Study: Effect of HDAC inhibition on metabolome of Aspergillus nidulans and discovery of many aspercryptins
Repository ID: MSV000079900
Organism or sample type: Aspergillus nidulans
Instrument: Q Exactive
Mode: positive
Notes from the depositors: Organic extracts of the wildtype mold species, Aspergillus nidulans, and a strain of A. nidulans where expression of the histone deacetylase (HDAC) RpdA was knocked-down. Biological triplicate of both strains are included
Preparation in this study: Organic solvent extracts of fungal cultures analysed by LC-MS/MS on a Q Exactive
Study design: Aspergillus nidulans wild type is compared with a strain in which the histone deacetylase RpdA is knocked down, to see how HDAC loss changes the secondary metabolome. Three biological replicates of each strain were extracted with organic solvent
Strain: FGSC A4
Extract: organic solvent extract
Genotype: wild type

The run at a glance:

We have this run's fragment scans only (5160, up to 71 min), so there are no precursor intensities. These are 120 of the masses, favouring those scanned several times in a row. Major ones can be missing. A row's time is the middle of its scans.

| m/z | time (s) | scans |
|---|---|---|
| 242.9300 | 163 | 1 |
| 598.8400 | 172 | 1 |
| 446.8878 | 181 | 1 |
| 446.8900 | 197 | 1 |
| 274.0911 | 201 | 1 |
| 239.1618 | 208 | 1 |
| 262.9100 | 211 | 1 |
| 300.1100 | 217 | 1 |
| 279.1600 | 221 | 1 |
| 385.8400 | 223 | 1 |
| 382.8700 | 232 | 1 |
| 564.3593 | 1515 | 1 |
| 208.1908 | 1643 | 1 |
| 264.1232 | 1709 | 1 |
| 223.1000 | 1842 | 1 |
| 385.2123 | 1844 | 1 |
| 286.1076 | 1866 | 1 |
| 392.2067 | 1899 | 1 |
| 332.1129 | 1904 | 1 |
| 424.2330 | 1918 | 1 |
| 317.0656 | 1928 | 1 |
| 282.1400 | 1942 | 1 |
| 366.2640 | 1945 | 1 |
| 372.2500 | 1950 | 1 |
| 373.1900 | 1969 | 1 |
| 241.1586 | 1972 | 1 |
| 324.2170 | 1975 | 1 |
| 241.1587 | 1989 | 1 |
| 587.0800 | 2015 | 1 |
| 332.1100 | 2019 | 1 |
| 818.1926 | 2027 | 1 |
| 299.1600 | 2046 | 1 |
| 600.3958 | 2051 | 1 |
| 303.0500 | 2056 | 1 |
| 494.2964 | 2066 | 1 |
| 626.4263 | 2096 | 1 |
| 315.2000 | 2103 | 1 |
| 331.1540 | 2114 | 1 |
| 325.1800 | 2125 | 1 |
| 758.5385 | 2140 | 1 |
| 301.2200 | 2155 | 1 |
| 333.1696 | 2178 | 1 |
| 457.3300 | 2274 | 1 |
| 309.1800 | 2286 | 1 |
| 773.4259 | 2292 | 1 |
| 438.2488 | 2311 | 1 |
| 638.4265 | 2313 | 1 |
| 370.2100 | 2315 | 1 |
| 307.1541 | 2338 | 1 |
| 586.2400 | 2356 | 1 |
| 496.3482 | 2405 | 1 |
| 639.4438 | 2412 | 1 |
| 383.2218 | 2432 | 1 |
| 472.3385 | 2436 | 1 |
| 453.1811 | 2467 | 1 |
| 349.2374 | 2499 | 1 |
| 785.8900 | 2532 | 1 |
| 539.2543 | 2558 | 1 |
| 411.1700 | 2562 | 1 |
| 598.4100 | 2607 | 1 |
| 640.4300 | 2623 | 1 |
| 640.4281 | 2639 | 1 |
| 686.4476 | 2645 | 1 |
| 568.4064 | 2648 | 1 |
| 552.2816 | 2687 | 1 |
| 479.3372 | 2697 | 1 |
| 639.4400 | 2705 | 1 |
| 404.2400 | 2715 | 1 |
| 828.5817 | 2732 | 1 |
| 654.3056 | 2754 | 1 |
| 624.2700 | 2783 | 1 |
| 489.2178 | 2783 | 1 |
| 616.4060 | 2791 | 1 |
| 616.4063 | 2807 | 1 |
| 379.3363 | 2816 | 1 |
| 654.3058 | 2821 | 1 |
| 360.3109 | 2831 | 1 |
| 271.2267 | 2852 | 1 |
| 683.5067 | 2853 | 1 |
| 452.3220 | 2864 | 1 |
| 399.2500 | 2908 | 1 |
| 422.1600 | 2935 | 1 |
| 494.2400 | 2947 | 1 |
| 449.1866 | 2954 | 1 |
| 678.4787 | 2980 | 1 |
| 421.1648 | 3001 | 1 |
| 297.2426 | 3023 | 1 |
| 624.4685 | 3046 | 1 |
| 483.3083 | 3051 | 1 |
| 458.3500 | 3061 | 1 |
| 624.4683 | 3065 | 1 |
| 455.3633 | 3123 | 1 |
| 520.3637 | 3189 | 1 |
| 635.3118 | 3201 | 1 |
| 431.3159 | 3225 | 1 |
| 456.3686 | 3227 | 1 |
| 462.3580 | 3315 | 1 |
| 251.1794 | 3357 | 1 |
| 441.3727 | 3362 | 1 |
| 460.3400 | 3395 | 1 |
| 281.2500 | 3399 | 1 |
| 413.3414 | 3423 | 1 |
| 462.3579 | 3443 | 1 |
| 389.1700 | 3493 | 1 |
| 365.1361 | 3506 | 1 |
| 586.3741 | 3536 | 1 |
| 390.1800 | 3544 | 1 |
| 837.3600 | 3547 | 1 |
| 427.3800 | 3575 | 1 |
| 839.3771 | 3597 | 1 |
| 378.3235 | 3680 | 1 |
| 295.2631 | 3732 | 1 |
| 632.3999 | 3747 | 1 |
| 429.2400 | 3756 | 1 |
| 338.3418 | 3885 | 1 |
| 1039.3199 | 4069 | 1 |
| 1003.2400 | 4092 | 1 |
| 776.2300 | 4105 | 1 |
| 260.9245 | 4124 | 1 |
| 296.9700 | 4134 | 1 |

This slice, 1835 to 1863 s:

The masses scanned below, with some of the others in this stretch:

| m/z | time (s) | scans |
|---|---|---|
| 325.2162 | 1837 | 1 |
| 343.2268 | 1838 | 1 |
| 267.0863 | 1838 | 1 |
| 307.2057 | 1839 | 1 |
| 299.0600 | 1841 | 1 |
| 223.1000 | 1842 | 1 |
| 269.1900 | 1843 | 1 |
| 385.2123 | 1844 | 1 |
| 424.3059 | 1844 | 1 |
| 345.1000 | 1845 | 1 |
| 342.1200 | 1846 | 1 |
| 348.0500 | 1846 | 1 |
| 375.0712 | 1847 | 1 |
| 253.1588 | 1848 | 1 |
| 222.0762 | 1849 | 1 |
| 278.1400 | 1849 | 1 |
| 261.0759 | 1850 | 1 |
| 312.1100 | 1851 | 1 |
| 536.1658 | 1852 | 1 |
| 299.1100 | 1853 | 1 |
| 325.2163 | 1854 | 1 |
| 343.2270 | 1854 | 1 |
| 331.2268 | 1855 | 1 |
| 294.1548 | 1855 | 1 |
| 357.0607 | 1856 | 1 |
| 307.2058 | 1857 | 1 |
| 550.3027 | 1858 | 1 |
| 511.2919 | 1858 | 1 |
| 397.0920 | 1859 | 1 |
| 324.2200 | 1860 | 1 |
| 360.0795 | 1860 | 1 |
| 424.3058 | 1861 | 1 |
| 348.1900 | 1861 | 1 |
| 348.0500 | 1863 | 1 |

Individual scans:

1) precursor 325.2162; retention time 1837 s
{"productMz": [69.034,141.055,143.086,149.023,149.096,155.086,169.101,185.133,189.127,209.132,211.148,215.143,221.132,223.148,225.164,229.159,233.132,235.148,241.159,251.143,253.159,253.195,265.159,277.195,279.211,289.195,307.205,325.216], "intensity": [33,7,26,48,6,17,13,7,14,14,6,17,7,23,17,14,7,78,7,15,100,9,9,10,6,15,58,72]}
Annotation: Ion formula C22H29O2+; adduct and structure open.

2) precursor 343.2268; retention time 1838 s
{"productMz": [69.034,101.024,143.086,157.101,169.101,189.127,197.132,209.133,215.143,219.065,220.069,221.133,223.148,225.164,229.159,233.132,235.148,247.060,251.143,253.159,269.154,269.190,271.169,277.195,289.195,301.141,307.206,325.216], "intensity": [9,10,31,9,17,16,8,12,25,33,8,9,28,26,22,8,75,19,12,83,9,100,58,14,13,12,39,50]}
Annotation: Ion formula C22H31O3+; adduct and structure open.

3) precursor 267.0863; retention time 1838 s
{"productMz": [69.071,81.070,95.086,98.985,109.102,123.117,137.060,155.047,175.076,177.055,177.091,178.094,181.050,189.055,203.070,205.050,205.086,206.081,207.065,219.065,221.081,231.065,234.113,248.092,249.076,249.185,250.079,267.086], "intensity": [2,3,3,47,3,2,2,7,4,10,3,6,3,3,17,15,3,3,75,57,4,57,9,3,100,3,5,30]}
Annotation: Ion formula C13H15O6+; adduct and structure open.

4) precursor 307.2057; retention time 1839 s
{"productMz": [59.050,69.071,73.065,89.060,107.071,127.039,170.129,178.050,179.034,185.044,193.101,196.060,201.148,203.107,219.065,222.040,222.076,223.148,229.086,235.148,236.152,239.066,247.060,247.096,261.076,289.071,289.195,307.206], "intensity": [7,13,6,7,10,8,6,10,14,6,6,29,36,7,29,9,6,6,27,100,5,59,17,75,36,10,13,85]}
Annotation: Ion formula C22H27O+; adduct and structure open. Another ion of the same compound would help confirm this. Some main peaks are unassigned, so the spectrum may be mixed.

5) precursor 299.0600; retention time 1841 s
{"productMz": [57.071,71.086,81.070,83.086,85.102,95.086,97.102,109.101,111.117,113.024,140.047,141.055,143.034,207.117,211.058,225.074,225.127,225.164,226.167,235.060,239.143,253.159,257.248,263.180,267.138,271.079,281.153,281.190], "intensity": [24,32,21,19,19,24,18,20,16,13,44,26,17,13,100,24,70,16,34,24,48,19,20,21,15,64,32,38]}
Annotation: By mass alone: 109.101 C8H13+, 95.086 C7H11+, 81.070 C6H9+, 71.086 C5H11+, 57.071 C4H9+.

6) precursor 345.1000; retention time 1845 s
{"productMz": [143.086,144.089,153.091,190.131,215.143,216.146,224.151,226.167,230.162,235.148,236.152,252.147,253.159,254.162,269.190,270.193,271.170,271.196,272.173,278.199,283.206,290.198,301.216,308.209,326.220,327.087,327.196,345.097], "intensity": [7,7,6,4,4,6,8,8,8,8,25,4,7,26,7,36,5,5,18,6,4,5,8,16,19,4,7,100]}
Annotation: By mass alone: 143.086 C11H11+.

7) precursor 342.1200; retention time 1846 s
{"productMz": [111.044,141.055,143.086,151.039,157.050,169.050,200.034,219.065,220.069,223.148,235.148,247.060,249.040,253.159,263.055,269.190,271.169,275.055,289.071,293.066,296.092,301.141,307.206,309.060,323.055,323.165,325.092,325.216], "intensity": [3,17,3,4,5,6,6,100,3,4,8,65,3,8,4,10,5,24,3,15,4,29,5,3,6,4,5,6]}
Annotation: Best ion formula, uncertain: C16H16N5O4+.

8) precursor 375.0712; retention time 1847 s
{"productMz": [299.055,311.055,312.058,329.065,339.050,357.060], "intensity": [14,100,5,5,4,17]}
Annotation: Ion formula C18H15O9+; adduct and structure open.

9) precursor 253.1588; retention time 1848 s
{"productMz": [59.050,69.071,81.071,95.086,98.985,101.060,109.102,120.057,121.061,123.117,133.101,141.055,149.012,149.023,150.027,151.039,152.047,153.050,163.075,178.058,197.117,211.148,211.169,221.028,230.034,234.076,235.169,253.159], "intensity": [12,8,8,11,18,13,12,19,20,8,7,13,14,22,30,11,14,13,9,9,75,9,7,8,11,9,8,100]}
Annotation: Mass differences fit C2H2O to 211.148. By mass alone: 109.102 C8H13+, 95.086 C7H11+, 81.071 C6H9+, 69.071 C5H9+, 59.050 C3H7O+.

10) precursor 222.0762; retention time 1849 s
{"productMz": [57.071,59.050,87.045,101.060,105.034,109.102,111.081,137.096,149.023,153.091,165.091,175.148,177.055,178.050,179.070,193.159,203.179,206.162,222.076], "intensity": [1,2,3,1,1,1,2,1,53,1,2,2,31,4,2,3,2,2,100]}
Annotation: Best ion formula, uncertain: C11H12NO4+.

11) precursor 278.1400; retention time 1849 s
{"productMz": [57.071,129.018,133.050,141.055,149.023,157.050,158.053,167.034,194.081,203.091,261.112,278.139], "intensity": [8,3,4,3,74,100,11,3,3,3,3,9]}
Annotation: By mass alone: 57.071 C4H9+. Ranked ion formulas (unconfirmed): C15H20NO4+, score 0.28.

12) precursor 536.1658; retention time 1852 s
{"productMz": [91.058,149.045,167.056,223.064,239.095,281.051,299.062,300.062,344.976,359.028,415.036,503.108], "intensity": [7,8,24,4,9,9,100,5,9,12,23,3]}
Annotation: Likely siloxane background ion.

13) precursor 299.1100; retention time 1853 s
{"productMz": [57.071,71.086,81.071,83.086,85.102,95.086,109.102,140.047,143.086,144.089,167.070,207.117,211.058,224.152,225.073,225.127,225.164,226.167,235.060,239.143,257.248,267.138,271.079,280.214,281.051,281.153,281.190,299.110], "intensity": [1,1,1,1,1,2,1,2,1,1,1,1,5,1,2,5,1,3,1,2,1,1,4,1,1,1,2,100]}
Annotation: Mass differences fit C2H4 to 271.079. Likely Triethyl citrate, CCOC(=O)CC(O)(CC(=O)OCC)C(=O)OCC (C12H20O7, [M+Na]+). Class: Carboxylic acids and derivatives. Another ion of the same compound would help confirm this.

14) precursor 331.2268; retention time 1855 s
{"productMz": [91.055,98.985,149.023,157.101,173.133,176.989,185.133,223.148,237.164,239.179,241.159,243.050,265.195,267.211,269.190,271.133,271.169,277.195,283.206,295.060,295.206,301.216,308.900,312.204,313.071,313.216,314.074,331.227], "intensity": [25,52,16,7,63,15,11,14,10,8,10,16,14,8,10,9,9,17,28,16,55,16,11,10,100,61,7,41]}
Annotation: Mass differences fit H2O to 313.216, CH2O to 301.216, 2 H2O to 295.206, 3 H2O to 277.195. Ion formula C21H31O3+; adduct and structure open.
Candidates, with the chance of each:
- Alfadolone, CC12CC(=O)C3C(CCC4CC(O)CCC43C)C1CCC2C(=O)CO as [M+H-H2O]+: 0.25
- CC(=O)C1CCC2C3CCC4=CC(O)CCC45COC(CC12C)C35 as [M+H]+: 0.17
- CC12CCC(=O)CC1CCC1C2=CCC2(C)C1CCC21OCCO1 as [M+H]+: 0.08
- not listed: 0.50

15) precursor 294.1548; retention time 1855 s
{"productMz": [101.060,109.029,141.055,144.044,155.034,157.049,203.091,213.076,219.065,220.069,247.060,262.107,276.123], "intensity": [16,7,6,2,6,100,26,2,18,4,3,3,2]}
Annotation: Mass differences fit C3H9NO2 to 203.091. [M+NH4]+ of C12H20O7; probably Triethyl citrate, CCOC(=O)CC(O)(CC(=O)OCC)C(=O)OCC or a near isomer. Class: Carboxylic acids and derivatives.
Candidates for C12H20O7 [M+NH4]+, with the chance of each:
- Triethyl citrate, CCOC(=O)CC(O)(CC(=O)OCC)C(=O)OCC: 0.41
- not listed: 0.59

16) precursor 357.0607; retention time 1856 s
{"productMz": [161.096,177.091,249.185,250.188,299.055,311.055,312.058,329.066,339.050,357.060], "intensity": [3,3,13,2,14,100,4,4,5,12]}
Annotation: Ion formula C18H13O8+; adduct and structure open.

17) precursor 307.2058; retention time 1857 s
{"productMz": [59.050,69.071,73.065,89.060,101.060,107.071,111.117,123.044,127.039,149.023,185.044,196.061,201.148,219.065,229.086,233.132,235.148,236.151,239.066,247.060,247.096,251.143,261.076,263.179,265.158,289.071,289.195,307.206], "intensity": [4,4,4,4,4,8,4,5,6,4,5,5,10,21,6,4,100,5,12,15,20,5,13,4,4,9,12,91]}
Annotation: Ion formula C22H27O+; adduct and structure open. Another ion of the same compound would help confirm this.

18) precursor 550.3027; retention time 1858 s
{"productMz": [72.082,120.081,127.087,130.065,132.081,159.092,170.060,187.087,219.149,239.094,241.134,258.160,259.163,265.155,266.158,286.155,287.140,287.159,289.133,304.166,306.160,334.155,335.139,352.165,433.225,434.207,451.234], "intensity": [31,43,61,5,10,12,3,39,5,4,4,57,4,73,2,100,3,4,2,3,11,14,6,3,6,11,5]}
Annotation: C30H40N5O5+; most likely C30H39N5O5 as [M+H]+. No structure assigned. Class: Polypeptides.
Candidates for C30H39N5O5 [M+H]+, with the chance of each:
- CC(C)C(N)C(=O)NC(Cc1c[nH]c2ccccc12)C(=O)NC(Cc1ccccc1)C(=O)NC(C(=O)O)C(C)C (in silico): 0.16
- not listed: 0.84

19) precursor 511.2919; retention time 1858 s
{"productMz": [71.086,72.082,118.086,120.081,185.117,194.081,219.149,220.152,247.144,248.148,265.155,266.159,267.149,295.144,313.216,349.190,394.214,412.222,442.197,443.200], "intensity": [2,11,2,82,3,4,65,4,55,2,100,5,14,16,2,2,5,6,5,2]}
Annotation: C28H39N4O5+; most likely C28H38N4O5 as [M+H]+. No structure assigned. Class: Polypeptides.
Candidates for C28H38N4O5 [M+H]+, with the chance of each:
- CC(C)C(N)C(=O)NC(Cc1ccccc1)C(=O)NC(Cc1ccccc1)C(=O)NC(C(=O)O)C(C)C (in silico): 0.20
- Bilaid A, CC(C)C(NC(=O)C(N)Cc1ccccc1)C(=O)NC(C(=O)NC(Cc1ccccc1)C(=O)O)C(C)C: 0.05
- not listed: 0.75

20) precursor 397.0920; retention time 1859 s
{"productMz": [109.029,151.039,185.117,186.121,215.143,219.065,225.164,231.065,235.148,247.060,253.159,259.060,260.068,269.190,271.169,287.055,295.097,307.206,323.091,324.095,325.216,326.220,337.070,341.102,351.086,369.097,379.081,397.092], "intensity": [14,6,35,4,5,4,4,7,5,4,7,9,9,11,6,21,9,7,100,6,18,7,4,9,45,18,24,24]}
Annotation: Ion formula C21H17O8+; adduct and structure open.

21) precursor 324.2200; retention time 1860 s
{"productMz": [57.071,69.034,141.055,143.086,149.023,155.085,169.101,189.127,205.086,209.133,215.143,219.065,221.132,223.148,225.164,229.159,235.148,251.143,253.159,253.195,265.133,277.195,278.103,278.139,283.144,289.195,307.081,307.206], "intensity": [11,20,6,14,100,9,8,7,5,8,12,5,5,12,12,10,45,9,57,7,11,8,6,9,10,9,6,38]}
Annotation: Probably not a sample metabolite as such: calcium adduct ion, CaC15H32N4O+.

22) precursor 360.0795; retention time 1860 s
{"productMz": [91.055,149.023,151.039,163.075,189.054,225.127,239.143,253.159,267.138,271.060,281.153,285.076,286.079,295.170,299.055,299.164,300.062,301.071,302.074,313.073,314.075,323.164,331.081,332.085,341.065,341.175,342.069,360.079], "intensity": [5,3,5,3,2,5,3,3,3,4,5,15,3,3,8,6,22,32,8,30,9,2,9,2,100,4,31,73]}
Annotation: Likely metal adduct ion.

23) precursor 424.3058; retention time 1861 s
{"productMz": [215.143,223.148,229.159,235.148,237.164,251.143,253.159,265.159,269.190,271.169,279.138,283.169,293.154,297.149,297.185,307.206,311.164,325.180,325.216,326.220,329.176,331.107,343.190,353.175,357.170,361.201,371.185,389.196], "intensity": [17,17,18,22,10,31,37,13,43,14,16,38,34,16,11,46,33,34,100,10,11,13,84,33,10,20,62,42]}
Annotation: C24H42NO5+; most likely C24H38O5 as [M+NH4]+. No structure assigned. Some main peaks are unassigned, so the spectrum may be mixed.

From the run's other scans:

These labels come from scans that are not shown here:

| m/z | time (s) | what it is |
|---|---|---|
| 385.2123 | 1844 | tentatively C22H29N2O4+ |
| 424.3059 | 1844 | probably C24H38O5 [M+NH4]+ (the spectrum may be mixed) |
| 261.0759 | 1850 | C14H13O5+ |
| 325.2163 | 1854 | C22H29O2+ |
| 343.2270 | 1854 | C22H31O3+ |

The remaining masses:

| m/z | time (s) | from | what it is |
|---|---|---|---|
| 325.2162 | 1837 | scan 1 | C22H29O2+ |
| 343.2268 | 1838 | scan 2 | C22H31O3+ |
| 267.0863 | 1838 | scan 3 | C13H15O6+ |
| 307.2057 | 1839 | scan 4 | probably C22H27O+ (the spectrum may be mixed) |
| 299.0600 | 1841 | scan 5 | unknown |
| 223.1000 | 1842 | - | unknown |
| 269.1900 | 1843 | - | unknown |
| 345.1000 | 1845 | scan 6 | unknown |
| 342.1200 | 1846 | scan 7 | tentatively C16H16N5O4+ |
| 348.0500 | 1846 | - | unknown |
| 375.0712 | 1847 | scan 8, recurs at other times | C18H15O9+ (perhaps background, or a peak's tail) |
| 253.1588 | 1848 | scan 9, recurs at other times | unknown (perhaps background, or a peak's tail) |
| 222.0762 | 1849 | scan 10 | tentatively C11H12NO4+ |
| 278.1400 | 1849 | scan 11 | unknown |
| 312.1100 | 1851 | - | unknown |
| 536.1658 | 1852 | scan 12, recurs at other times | probably a siloxane background ion (perhaps background, or a peak's tail) |
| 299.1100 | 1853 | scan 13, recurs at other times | likely Triethyl citrate, C12H20O7 [M+Na]+, usually a lab contaminant (perhaps background, or a peak's tail) |
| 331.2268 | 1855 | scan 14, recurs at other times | C21H31O3+ (perhaps background, or a peak's tail) |
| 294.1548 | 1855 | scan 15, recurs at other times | likely Triethyl citrate or an isomer, C12H20O7 [M+NH4]+, usually a lab contaminant (perhaps background, or a peak's tail) |
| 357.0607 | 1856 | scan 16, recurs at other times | C18H13O8+ (perhaps background, or a peak's tail) |
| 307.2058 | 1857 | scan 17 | probably C22H27O+ |
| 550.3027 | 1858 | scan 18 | probably C30H39N5O5 [M+H]+ |
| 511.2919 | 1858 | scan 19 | probably C28H38N4O5 [M+H]+ |
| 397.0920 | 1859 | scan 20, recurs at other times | C21H17O8+ (perhaps background, or a peak's tail) |
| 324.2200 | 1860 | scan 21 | probably a calcium adduct ion |
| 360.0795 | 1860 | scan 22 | probably a metal adduct ion |
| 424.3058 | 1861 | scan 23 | probably C24H38O5 [M+NH4]+ (the spectrum may be mixed) |
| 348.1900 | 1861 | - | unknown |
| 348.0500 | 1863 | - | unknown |